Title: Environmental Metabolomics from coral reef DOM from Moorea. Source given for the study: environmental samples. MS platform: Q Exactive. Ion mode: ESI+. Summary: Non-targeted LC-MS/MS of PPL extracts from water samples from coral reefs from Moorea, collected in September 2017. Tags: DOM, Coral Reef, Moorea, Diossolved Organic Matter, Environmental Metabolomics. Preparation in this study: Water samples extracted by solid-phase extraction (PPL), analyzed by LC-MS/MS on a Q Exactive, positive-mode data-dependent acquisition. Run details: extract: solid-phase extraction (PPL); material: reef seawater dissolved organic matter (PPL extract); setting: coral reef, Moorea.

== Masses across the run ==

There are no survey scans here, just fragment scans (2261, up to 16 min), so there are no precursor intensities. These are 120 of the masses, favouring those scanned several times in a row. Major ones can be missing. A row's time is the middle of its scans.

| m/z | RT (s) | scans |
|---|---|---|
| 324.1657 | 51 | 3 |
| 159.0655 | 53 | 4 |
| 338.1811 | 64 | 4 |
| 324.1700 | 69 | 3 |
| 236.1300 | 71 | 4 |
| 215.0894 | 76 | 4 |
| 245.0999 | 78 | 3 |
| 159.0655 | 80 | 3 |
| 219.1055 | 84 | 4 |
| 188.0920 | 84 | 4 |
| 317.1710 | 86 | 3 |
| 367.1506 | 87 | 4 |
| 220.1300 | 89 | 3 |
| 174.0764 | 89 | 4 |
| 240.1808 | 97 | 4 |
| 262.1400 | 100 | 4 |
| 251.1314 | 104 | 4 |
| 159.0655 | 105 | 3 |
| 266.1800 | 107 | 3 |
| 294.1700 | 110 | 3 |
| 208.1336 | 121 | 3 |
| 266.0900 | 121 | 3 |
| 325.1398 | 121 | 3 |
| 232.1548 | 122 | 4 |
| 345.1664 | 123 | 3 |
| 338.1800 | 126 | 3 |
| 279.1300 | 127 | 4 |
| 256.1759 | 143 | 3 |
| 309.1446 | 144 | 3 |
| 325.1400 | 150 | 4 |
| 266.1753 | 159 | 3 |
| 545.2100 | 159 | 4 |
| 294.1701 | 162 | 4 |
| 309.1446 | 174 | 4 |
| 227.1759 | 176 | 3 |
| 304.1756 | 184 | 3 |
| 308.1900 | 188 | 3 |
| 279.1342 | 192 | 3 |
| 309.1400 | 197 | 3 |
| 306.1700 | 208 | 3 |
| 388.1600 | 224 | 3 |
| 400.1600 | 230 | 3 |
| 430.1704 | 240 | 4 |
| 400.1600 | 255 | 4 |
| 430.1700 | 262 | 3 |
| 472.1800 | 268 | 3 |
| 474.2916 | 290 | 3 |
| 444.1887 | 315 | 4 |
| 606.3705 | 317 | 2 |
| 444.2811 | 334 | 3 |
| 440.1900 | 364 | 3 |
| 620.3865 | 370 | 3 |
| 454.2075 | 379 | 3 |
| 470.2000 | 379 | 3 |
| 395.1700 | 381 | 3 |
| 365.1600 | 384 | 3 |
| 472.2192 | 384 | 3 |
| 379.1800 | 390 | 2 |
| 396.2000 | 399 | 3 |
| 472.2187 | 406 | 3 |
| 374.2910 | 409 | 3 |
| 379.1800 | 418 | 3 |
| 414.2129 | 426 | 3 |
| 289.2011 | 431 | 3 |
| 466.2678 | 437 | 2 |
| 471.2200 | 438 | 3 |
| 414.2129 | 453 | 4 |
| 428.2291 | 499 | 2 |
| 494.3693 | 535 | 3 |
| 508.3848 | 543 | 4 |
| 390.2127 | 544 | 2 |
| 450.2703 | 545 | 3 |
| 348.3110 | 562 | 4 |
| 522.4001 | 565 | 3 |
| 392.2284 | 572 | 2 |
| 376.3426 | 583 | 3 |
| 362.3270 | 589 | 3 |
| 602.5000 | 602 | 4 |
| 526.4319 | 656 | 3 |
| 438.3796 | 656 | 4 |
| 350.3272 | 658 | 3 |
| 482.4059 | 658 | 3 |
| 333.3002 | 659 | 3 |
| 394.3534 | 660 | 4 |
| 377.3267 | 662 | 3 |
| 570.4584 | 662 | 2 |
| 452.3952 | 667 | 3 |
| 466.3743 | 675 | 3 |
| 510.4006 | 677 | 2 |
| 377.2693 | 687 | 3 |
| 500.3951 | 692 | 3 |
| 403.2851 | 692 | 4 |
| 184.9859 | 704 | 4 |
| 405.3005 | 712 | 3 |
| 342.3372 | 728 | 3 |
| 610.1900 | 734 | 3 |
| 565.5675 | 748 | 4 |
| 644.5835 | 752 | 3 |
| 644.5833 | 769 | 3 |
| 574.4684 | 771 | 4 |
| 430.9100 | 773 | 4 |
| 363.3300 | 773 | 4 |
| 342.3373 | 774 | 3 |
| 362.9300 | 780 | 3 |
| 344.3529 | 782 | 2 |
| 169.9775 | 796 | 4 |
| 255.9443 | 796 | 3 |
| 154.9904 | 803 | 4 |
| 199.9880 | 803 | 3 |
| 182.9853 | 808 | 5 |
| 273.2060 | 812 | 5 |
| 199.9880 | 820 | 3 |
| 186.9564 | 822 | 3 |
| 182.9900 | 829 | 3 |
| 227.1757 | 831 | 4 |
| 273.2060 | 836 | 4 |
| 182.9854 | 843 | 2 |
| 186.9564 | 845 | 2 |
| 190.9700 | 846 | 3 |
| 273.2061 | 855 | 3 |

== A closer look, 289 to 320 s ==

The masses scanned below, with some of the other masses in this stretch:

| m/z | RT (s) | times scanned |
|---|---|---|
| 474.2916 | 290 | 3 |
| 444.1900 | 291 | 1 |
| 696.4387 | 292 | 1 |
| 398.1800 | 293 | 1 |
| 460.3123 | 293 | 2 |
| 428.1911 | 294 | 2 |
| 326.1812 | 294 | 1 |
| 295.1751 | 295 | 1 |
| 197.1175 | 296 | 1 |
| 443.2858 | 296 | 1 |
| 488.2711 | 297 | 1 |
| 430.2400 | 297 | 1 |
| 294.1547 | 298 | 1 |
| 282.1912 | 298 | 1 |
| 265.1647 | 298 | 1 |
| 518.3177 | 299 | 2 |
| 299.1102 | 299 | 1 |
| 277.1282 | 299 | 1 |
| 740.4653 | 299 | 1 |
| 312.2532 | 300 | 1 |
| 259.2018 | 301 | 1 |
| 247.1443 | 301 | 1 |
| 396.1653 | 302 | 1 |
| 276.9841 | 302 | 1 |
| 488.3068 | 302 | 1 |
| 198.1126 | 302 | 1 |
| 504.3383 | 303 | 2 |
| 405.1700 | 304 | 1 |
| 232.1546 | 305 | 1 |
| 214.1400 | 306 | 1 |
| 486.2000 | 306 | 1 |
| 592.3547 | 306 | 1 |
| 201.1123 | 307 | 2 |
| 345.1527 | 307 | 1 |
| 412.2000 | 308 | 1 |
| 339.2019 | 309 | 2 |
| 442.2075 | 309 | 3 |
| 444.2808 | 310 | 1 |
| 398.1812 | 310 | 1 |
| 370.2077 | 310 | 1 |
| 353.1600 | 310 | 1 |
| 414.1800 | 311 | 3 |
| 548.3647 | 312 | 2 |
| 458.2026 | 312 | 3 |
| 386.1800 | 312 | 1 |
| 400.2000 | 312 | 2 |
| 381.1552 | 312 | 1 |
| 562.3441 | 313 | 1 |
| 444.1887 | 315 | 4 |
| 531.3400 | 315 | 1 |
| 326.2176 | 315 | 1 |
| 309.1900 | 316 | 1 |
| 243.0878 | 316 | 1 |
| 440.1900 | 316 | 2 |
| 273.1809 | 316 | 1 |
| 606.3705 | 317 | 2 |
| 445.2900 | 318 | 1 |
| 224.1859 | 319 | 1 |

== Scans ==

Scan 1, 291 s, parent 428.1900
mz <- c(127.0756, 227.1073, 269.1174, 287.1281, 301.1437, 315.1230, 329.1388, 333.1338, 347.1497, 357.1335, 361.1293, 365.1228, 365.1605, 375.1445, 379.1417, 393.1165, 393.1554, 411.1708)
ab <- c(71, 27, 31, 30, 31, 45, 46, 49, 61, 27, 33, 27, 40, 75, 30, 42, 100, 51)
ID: Ion C20H30NO9+, likely [M+NH4]+ of C20H26O9; structure open. Confidence 0.97.
Fragment ions: 127.0756: C7H11O2+; 227.1073: C15H15O2+; 269.1174: C17H17O3+; 287.1281: C17H19O4+; 301.1437: C18H21O4+; 315.1230: C18H19O5+; 329.1388: C19H21O5+; 333.1338: C18H21O6+; 347.1497: C19H23O6+; 357.1335: C20H21O6+; 361.1293: C19H21O7+; 365.1228: C18H21O8+; 365.1605: C19H25O7+ (CH5NO2 lost); 375.1445: C20H23O7+ (2 H2O + NH3 lost); 393.1554: C20H25O8+ (H2O + NH3 lost)

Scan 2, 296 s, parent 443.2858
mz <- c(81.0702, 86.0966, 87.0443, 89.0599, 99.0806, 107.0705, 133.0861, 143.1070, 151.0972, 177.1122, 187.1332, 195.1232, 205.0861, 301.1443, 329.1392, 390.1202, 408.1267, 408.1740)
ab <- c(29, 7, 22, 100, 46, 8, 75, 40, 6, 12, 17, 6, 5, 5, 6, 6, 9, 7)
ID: Ion C20H43O10+, likely [M+H]+ of C20H42O10; structure open. Confidence 0.93. Class: Organooxygen compounds.
Fragment ions: 81.0702: C6H9+; 87.0443: C4H7O2+; 89.0599: C4H9O2+; 99.0806: C6H11O+; 107.0705: C4H11O3+; 133.0861: C6H13O3+; 143.1070: C8H15O2+; 151.0972: C6H15O4+; 177.1122: C8H17O4+; 187.1332: C10H19O3+; 195.1232: C8H19O5+; 205.0861: C12H13O3+
Chance of each structure for C20H42O10 [M+H]+: CCC(CO)(COCCOCCOCCO)COCCOCCOCCOCCO (in silico), p=0.08; CCC(COCCOCCO)(COCCOCCO)COCCOCCOCCO, p=0.07; CCC(O)COCCOCCOCCOCCOCCOCCOCCOCCO, p=0.04; OCCOCCOCCOCCOCCCCC(O)COCCOCCOCCO (in silico), p=0.03; something else, p=0.78

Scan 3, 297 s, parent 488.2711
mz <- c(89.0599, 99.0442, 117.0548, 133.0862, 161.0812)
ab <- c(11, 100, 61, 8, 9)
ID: Ion C20H42NO12+, likely [M+NH4]+ of C20H38O12; structure open. Confidence 0.96.
Fragment ions: 89.0599: C4H9O2+; 99.0442: C5H7O2+; 117.0548: C5H9O3+; 133.0862: C6H13O3+; 161.0812: C7H13O4+
Chance of each structure for C20H38O12 [M+NH4]+: O=C(O)CCOCCOCCOCCOCCOCCOCCOCCOCCC(=O)O, p=0.16; something else, p=0.84

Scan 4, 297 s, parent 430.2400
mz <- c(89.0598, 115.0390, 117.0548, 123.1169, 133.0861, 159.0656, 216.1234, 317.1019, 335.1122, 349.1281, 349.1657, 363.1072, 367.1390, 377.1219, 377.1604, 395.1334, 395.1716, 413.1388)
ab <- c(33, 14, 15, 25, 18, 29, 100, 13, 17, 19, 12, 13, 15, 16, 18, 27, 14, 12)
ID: Fragments with one fitting formula: 159.0656 C7H11O4+, 133.0861 C6H13O3+, 123.1169 C9H15+, 117.0548 C5H9O3+, 115.0390 C5H7O3+, 89.0598 C4H9O2+. Possible markers: 133.0861 (polyethylene glycol unit), 89.0598 (polyethylene glycol unit). No confident formula. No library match.

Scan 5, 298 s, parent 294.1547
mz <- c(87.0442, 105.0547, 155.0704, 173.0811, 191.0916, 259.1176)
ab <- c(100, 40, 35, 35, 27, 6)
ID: Tentatively 3R-[3R-(3R-Hydroxybutyryloxy)-butyryloxy)buteric acid, CC(O)CC(=O)OC(C)CC(=O)OC(C)CC(=O)O (C12H20O7, [M+NH4]+). Confidence 0.70. Class: Carboxylic acids and derivatives.
Fragment ions: 87.0442: C4H7O2+; 105.0547: C4H9O3+; 155.0704: C8H11O3+; 173.0811: C8H13O4+; 191.0916: C8H15O5+; 259.1176: C12H19O6+ (H2O + NH3 lost)
Chance of each structure for C12H20O7 [M+NH4]+: 3R-[3R-(3R-Hydroxybutyryloxy)-butyryloxy)buteric acid, CC(O)CC(=O)OC(C)CC(=O)OC(C)CC(=O)O, p=0.70; something else, p=0.30

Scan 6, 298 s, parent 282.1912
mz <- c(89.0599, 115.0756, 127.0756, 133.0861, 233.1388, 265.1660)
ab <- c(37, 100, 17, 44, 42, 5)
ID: Ion C12H28NO6+, likely [M+NH4]+ of C12H24O6; structure open. Confidence 0.99.
Fragment ions: 89.0599: C4H9O2+; 115.0756: C6H11O2+; 127.0756: C7H11O2+; 133.0861: C6H13O3+; 233.1388: C11H21O5+; 265.1660: C12H25O6+ (NH3 lost)

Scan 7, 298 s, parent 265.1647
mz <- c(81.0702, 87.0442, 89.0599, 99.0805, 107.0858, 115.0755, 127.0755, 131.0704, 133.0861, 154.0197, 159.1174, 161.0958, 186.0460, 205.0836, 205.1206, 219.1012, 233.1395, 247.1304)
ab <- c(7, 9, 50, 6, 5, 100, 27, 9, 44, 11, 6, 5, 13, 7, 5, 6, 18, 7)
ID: Appears at about the same time as scan 6, and together they fit one molecule, C12H24O6, as [M+NH4]+ there and [M+H]+ here. The ion is then C12H25O6+.
Fragment ions: 81.0702: C6H9+; 87.0442: C4H7O2+; 89.0599: C4H9O2+; 99.0805: C6H11O+; 107.0858: C8H11+; 115.0755: C6H11O2+; 127.0755: C7H11O2+; 131.0704: C6H11O3+; 133.0861: C6H13O3+; 161.0958: C11H13O+; 233.1395: C11H21O5+ (CH4O lost)

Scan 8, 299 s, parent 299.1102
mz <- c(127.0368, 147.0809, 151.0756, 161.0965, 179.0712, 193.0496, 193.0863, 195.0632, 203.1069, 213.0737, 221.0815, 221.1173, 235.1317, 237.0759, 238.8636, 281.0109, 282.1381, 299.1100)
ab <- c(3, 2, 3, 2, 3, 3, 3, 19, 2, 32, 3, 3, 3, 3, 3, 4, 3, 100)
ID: Appears at about the same time as scan 5, and the two masses fit one molecule, C12H20O7, as [M+NH4]+ there and [M+Na]+ here. The ion is then C12H20NaO7+.
Fragment ions: 127.0368: C4H8NaO3+; 147.0809: C10H11O+; 151.0756: C9H11O2+; 161.0965: C11H13O+; 179.0712: C10H11O3+; 193.0496: C10H9O4+; 193.0863: C11H13O3+; 195.0632: C8H12NaO4+; 213.0737: C8H14NaO5+ (C4H6O2 lost); 221.0815: C12H13O4+; 299.1100: C12H20NaO7+ (precursor)
Chance of each structure for C12H20O7 [M+Na]+: 3R-[3R-(3R-Hydroxybutyryloxy)-butyryloxy)buteric acid, CC(O)CC(=O)OC(C)CC(=O)OC(C)CC(=O)O, p=0.49; something else, p=0.51

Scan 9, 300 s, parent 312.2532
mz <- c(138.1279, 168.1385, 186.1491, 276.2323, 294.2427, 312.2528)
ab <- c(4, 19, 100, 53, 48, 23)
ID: Ion C18H34NO3+, likely [M+H]+ of C18H33NO3; structure open. Confidence 0.87.
Fragment ions: 138.1279: C9H16N+; 168.1385: C10H18NO+; 186.1491: C10H20NO2+; 276.2323: C18H30NO+ (2 H2O lost); 294.2427: C18H32NO2+ (H2O lost); 312.2528: C18H34NO3+ (precursor)

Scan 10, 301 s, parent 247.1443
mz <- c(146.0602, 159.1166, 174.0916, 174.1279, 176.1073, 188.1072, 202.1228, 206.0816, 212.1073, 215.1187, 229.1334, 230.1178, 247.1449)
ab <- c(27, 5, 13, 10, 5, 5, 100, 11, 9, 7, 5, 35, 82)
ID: Composition C14H19N2O2+; not identified further. Confidence 1.00.
Fragment ions: 146.0602: C9H8NO+; 159.1166: C12H15+ (C2H4N2O2 lost); 174.0916: C11H12NO+ (C3H7NO lost); 174.1279: C12H16N+ (C2H3NO2 lost); 176.1073: C11H14NO+ (C3H5NO lost); 188.1072: C12H14NO+ (C2H5NO lost); 202.1228: C13H16NO+ (CH3NO lost); 212.1073: C14H14NO+ (H2O + NH3 lost); 215.1187: C13H15N2O+ (CH4O lost); 229.1334: C14H17N2O+ (H2O lost); 230.1178: C14H16NO2+ (NH3 lost); 247.1449: C14H19N2O2+ (precursor)

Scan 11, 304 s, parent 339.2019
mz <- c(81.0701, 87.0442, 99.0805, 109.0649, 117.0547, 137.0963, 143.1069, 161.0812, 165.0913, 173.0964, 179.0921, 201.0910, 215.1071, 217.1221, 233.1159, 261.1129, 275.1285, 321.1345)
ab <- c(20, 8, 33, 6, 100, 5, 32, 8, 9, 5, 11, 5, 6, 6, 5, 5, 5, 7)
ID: Ion C15H31O8+, likely [M+H]+ of C15H30O8; structure open. Confidence 0.92. Class: Carboxylic acids and derivatives.
Fragment ions: 81.0701: C6H9+; 87.0442: C4H7O2+; 99.0805: C6H11O+; 109.0649: C7H9O+; 117.0547: C5H9O3+; 137.0963: C9H13O+; 143.1069: C8H15O2+; 161.0812: C7H13O4+; 165.0913: C10H13O2+; 173.0964: C12H13O+; 179.0921: C7H15O5+

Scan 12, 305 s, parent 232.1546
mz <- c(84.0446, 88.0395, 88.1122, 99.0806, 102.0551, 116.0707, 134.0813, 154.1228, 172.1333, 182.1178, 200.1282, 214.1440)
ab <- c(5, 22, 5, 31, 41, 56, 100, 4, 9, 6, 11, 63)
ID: Composition C11H22NO4+; not identified further. Confidence 1.00. Class: Carboxylic acids and derivatives.
Fragment ions: 84.0446: C4H6NO+; 88.0395: C3H6NO2+; 88.1122: C5H14N+; 99.0806: C6H11O+; 102.0551: C4H8NO2+; 116.0707: C5H10NO2+; 134.0813: C5H12NO3+ (C6H10O lost); 154.1228: C9H16NO+ (C2H6O3 lost); 172.1333: C9H18NO2+ (C2H4O2 lost); 182.1178: C10H16NO2+; 200.1282: C10H18NO3+ (CH4O lost); 214.1440: C11H20NO3+ (H2O lost)

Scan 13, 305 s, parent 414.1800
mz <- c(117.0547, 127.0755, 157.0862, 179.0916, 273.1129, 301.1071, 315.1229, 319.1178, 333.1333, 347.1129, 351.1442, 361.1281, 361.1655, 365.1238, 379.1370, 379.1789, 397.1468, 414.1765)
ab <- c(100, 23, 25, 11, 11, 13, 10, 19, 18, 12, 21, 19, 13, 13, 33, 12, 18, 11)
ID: Likely metal adduct ion. A better scan would help confirm this. Confidence 0.73.

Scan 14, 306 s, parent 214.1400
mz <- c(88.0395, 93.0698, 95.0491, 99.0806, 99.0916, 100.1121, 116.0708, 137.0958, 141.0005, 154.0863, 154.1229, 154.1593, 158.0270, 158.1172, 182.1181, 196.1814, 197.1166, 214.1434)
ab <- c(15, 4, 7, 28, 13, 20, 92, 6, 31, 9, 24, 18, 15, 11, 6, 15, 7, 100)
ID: Fragments with one fitting formula: 100.1121 C6H14N+. No confident formula. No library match.

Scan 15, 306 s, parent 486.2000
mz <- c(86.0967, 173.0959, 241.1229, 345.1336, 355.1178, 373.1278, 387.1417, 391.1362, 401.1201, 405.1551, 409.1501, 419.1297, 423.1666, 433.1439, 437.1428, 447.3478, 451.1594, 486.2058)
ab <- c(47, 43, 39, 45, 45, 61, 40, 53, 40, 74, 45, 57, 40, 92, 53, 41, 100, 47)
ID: Composition C22H32NO11+; not identified further. Confidence 0.99.
Fragment ions: 173.0959: C12H13O+; 241.1229: C16H17O2+; 345.1336: C19H21O6+; 355.1178: C20H19O6+; 373.1278: C20H21O7+; 405.1551: C21H25O8+; 409.1501: C20H25O9+ (C2H7NO2 lost); 423.1666: C21H27O9+ (CH5NO2 lost); 451.1594: C22H27O10+ (H2O + NH3 lost)

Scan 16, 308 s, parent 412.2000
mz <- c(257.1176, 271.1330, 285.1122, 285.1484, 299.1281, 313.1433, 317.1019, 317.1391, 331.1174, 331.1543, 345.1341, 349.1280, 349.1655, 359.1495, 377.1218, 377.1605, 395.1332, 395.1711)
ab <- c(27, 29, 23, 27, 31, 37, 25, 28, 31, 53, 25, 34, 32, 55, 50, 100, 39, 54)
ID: No confident formula. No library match.

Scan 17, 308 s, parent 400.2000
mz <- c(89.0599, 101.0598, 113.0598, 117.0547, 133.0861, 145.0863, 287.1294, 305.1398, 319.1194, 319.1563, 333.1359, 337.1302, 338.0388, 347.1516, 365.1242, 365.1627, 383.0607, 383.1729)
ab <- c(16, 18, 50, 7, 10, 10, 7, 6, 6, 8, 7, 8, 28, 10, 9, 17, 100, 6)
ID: Neutral losses: H2O + NH3 to 365.1627. Fragments with one fitting formula: 145.0863 C7H13O3+, 133.0861 C6H13O3+, 117.0547 C5H9O3+, 113.0598 C6H9O2+, 101.0598 C5H9O2+, 89.0599 C4H9O2+. Possible markers: 89.0599 (polyethylene glycol unit). No confident formula. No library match.

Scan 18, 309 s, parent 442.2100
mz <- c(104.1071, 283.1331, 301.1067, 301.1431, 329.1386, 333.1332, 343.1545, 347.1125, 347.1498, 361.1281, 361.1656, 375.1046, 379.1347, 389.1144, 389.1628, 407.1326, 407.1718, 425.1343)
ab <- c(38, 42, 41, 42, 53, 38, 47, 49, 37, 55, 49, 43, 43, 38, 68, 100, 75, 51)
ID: Neutral losses: H2O + NH3 to 407.1718. Fragments with one fitting formula: 104.1071 C5H14NO+. Possible markers: 104.1071 (choline). No confident formula. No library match.

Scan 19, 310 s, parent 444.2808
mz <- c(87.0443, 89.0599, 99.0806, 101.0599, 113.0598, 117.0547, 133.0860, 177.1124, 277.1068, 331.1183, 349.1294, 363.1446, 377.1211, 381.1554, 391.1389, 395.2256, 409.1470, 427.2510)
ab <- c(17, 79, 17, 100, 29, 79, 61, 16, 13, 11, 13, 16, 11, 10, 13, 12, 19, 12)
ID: Tentatively CCOC(=O)CCOCCOCCOCCOCCOCCOCCOCCO or a related isomer (C19H38O10, [M+NH4]+). Confidence 0.51.
Fragment ions: 87.0443: C4H7O2+; 89.0599: C4H9O2+; 99.0806: C6H11O+; 101.0599: C5H9O2+; 113.0598: C6H9O2+; 117.0547: C5H9O3+; 133.0860: C6H13O3+; 177.1124: C8H17O4+
Chance of each structure for C19H38O10 [M+NH4]+: CCOC(=O)CCOCCOCCOCCOCCOCCOCCOCCO, p=0.22; COCCOCCOCCOCCOCCOCCOCCOCCC(=O)OC, p=0.03; something else, p=0.75

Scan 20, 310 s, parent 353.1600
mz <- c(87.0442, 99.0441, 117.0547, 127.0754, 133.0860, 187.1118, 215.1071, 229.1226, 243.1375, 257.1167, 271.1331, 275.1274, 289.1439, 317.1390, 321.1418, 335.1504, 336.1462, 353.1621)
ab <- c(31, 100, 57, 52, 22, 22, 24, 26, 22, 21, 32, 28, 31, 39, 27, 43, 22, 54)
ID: Ion C18H25O7+, likely [M+H]+ of C18H24O7; structure open. Confidence 0.85.
Fragment ions: 87.0442: C4H7O2+; 99.0441: C5H7O2+; 117.0547: C5H9O3+; 127.0754: C7H11O2+; 133.0860: C6H13O3+; 187.1118: C13H15O+; 215.1071: C14H15O2+; 229.1226: C15H17O2+; 243.1375: C16H19O2+; 257.1167: C16H17O3+; 271.1331: C17H19O3+; 275.1274: C16H19O4+ (C2H6O3 lost); 289.1439: C17H21O4+ (CH2O2 + H2O lost); 317.1390: C18H21O5+ (2 H2O lost); 335.1504: C18H23O6+ (H2O lost); 353.1621: C18H25O7+ (precursor)

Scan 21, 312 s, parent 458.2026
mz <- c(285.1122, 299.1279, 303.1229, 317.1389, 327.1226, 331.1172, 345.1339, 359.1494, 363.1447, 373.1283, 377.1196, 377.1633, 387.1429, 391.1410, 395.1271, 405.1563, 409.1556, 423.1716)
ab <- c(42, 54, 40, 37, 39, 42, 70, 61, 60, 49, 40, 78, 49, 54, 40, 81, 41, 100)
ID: Composition C21H32NO10+; not identified further. Confidence 0.99.
Fragment ions: 299.1279: C18H19O4+; 317.1389: C18H21O5+; 327.1226: C19H19O5+; 331.1172: C18H19O6+; 345.1339: C19H21O6+; 359.1494: C20H23O6+; 363.1447: C19H23O7+; 373.1283: C20H21O7+; 387.1429: C21H23O7+; 391.1410: C20H23O8+; 405.1563: C21H25O8+ (2 H2O + NH3 lost)

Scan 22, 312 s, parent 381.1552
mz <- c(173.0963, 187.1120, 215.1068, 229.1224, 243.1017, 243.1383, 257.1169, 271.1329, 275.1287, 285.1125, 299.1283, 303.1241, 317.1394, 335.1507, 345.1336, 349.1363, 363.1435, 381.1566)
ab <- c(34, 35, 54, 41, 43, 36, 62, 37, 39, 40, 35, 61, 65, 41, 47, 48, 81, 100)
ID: Composition C19H25O8+; not identified further. Confidence 1.00.
Fragment ions: 173.0963: C12H13O+; 187.1120: C13H15O+; 215.1068: C14H15O2+; 229.1224: C15H17O2+; 243.1017: C15H15O3+; 243.1383: C16H19O2+; 257.1169: C16H17O3+; 271.1329: C17H19O3+; 275.1287: C16H19O4+; 285.1125: C17H17O4+; 299.1283: C18H19O4+; 303.1241: C17H19O5+ (C2H6O3 lost); 317.1394: C18H21O5+ (CH2O2 + H2O lost); 335.1507: C18H23O6+ (CH2O2 lost); 345.1336: C19H21O6+ (2 H2O lost); 363.1435: C19H23O7+ (H2O lost); 381.1566: C19H25O8+ (precursor)

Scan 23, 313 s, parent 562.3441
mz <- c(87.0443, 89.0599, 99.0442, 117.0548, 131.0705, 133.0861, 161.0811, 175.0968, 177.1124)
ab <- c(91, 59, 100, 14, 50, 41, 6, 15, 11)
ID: Ion C24H52NO13+, likely [M+NH4]+ of C24H48O13; structure open. Confidence 0.99.
Fragment ions: 87.0443: C4H7O2+; 89.0599: C4H9O2+; 99.0442: C5H7O2+; 117.0548: C5H9O3+; 131.0705: C6H11O3+; 133.0861: C6H13O3+; 161.0811: C7H13O4+; 175.0968: C8H15O4+; 177.1124: C8H17O4+
Chance of each structure for C24H48O13 [M+NH4]+: COC(=O)CCOCCOCCOCCOCCOCCOCCOCCOCCOCCOCCO, p=0.47; something else, p=0.53

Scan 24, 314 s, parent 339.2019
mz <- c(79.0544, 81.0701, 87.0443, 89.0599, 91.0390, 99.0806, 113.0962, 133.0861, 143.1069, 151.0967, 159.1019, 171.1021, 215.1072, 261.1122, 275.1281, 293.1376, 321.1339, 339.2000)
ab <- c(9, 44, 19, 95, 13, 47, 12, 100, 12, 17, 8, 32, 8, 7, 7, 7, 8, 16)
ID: Ion C15H31O8+, likely [M+H]+ of C15H30O8; structure open. Confidence 0.87.
Fragment ions: 79.0544: C6H7+; 81.0701: C6H9+; 87.0443: C4H7O2+; 89.0599: C4H9O2+; 91.0390: C3H7O3+; 99.0806: C6H11O+; 113.0962: C7H13O+; 133.0861: C6H13O3+; 143.1069: C8H15O2+; 151.0967: C6H15O4+; 159.1019: C8H15O3+; 171.1021: C9H15O3+; 339.2000: C15H31O8+ (precursor)

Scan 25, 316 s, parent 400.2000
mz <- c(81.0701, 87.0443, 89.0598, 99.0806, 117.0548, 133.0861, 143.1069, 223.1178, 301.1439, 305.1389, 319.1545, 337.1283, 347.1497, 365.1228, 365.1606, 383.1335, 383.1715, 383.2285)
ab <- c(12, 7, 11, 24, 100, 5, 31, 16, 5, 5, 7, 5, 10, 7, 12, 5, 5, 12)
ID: Fragments with one fitting formula: 143.1069 C8H15O2+, 133.0861 C6H13O3+, 117.0548 C5H9O3+, 99.0806 C6H11O+, 89.0598 C4H9O2+, 87.0443 C4H7O2+, 81.0701 C6H9+. No confident formula. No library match.

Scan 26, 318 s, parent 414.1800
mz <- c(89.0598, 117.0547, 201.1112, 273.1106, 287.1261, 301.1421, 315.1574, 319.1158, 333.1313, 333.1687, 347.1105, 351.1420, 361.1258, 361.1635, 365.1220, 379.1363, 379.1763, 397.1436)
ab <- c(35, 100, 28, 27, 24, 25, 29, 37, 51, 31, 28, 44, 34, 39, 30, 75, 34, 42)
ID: Likely metal adduct ion. A better scan would help confirm this. Confidence 0.73.

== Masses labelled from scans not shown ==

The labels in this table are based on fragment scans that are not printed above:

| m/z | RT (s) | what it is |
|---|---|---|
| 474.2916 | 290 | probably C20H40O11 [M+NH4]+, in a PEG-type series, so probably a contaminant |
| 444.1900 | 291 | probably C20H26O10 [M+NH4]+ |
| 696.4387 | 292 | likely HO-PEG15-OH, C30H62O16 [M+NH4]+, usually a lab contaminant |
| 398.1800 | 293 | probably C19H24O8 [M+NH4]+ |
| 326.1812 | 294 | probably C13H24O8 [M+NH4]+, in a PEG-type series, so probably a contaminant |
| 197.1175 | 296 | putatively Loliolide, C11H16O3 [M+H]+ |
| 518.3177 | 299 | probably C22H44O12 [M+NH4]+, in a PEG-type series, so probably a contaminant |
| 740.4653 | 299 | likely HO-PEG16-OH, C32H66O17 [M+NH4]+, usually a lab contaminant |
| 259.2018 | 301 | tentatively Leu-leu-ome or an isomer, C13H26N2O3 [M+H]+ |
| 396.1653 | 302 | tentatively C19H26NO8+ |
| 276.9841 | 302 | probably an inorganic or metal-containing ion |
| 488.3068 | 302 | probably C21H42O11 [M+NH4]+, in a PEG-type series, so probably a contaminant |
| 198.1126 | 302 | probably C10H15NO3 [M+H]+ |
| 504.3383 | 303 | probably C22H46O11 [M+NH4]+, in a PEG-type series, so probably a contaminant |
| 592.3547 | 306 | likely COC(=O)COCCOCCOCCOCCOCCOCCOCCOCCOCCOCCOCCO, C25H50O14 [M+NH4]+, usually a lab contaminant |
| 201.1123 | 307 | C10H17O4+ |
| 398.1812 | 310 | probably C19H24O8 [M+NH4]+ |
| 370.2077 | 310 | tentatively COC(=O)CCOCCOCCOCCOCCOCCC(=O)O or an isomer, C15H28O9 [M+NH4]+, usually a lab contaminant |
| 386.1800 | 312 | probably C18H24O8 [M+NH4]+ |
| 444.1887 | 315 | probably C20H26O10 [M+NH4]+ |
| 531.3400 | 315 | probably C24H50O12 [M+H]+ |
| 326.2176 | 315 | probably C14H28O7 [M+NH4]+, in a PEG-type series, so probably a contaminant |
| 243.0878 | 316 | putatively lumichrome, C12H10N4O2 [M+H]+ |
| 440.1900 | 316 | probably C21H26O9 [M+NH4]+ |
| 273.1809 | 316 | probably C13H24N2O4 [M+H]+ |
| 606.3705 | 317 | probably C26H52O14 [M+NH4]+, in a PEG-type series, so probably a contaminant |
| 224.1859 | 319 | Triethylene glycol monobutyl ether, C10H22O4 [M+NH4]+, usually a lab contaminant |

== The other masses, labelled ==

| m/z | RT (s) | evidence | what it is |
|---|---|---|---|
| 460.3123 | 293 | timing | probably [M+NH4]+ of the molecule that gives 443.2858 (C20H42O10), in a PEG-type series, so probably a contaminant |
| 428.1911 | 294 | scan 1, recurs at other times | probably C20H26O9 [M+NH4]+ (perhaps background, or a peak's tail) |
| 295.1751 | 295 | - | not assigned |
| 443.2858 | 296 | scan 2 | probably C20H42O10 [M+H]+, in a PEG-type series, so probably a contaminant |
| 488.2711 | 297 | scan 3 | probably C20H38O12 [M+NH4]+ |
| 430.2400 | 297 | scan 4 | not assigned |
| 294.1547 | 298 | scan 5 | tentatively 3R-[3R-(3R-Hydroxybutyryloxy)-butyryloxy)buteric acid, C12H20O7 [M+NH4]+ |
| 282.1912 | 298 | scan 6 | probably C12H24O6 [M+NH4]+, in a PEG-type series, so probably a contaminant |
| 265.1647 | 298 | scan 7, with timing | probably [M+H]+ of the molecule that gives 282.1912 (C12H24O6), in a PEG-type series, so probably a contaminant |
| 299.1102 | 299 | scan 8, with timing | probably [M+Na]+ of the molecule that gives 294.1547 (C12H20O7) |
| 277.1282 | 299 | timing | probably [M+H]+ of the molecule that gives 294.1547 (C12H20O7) |
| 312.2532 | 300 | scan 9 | probably C18H33NO3 [M+H]+ |
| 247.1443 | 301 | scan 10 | C14H19N2O2+ |
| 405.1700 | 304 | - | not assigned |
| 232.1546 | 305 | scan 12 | C11H22NO4+ |
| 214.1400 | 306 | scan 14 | not assigned |
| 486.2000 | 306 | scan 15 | C22H32NO11+ |
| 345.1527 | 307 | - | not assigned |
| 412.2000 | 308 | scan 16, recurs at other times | not assigned (perhaps background, or a peak's tail) |
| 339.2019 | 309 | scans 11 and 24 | probably C15H30O8 [M+H]+ |
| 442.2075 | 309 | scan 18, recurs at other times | not assigned (perhaps background, or a peak's tail) |
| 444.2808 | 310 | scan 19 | tentatively CCOC(=O)CCOCCOCCOCCOCCOCCOCCOCCO or an isomer, C19H38O10 [M+NH4]+, usually a lab contaminant |
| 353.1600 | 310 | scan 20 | probably C18H24O7 [M+H]+ |
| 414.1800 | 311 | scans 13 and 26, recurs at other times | probably a metal adduct ion (perhaps background, or a peak's tail) |
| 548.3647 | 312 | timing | probably [M+NH4]+ of the molecule that gives 531.3400 (C24H50O12) |
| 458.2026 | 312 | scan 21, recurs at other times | C21H32NO10+ (perhaps background, or a peak's tail) |
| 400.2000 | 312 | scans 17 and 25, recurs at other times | not assigned (perhaps background, or a peak's tail) |
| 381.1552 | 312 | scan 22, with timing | probably [M+H]+ of the molecule that gives 398.1812 (C19H24O8) |
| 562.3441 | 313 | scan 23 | probably C24H48O13 [M+NH4]+, in a PEG-type series, so probably a contaminant |
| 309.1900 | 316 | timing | probably [M+H]+ of the molecule that gives 326.2176 (C14H28O7), in a PEG-type series, so probably a contaminant |
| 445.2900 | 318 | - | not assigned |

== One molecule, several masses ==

- At 296 s, 2 masses probably come from one molecule, C20H42O10, in a PEG-type series, so probably a contaminant: 443.2858 [M+H]+ and 460.3123 [M+NH4]+.
- At 298 s, 3 masses probably come from one molecule, tentatively 3R-[3R-(3R-Hydroxybutyryloxy)-butyryloxy)buteric acid (C12H20O7): 294.1547 [M+NH4]+, 277.1282 [M+H]+ and 299.1102 [M+Na]+.
- At 298 s, 2 masses probably come from one molecule, C12H24O6, in a PEG-type series, so probably a contaminant: 282.1912 [M+NH4]+ and 265.1647 [M+H]+.
- At 310 s, 2 masses probably come from one molecule, C19H24O8: 398.1812 [M+NH4]+ and 381.1552 [M+H]+.
- At 315 s, 2 masses probably come from one molecule, C24H50O12: 531.3400 [M+H]+ and 548.3647 [M+NH4]+.
- At 315 s, 2 masses probably come from one molecule, C14H28O7, in a PEG-type series, so probably a contaminant: 326.2176 [M+NH4]+ and 309.1900 [M+H]+.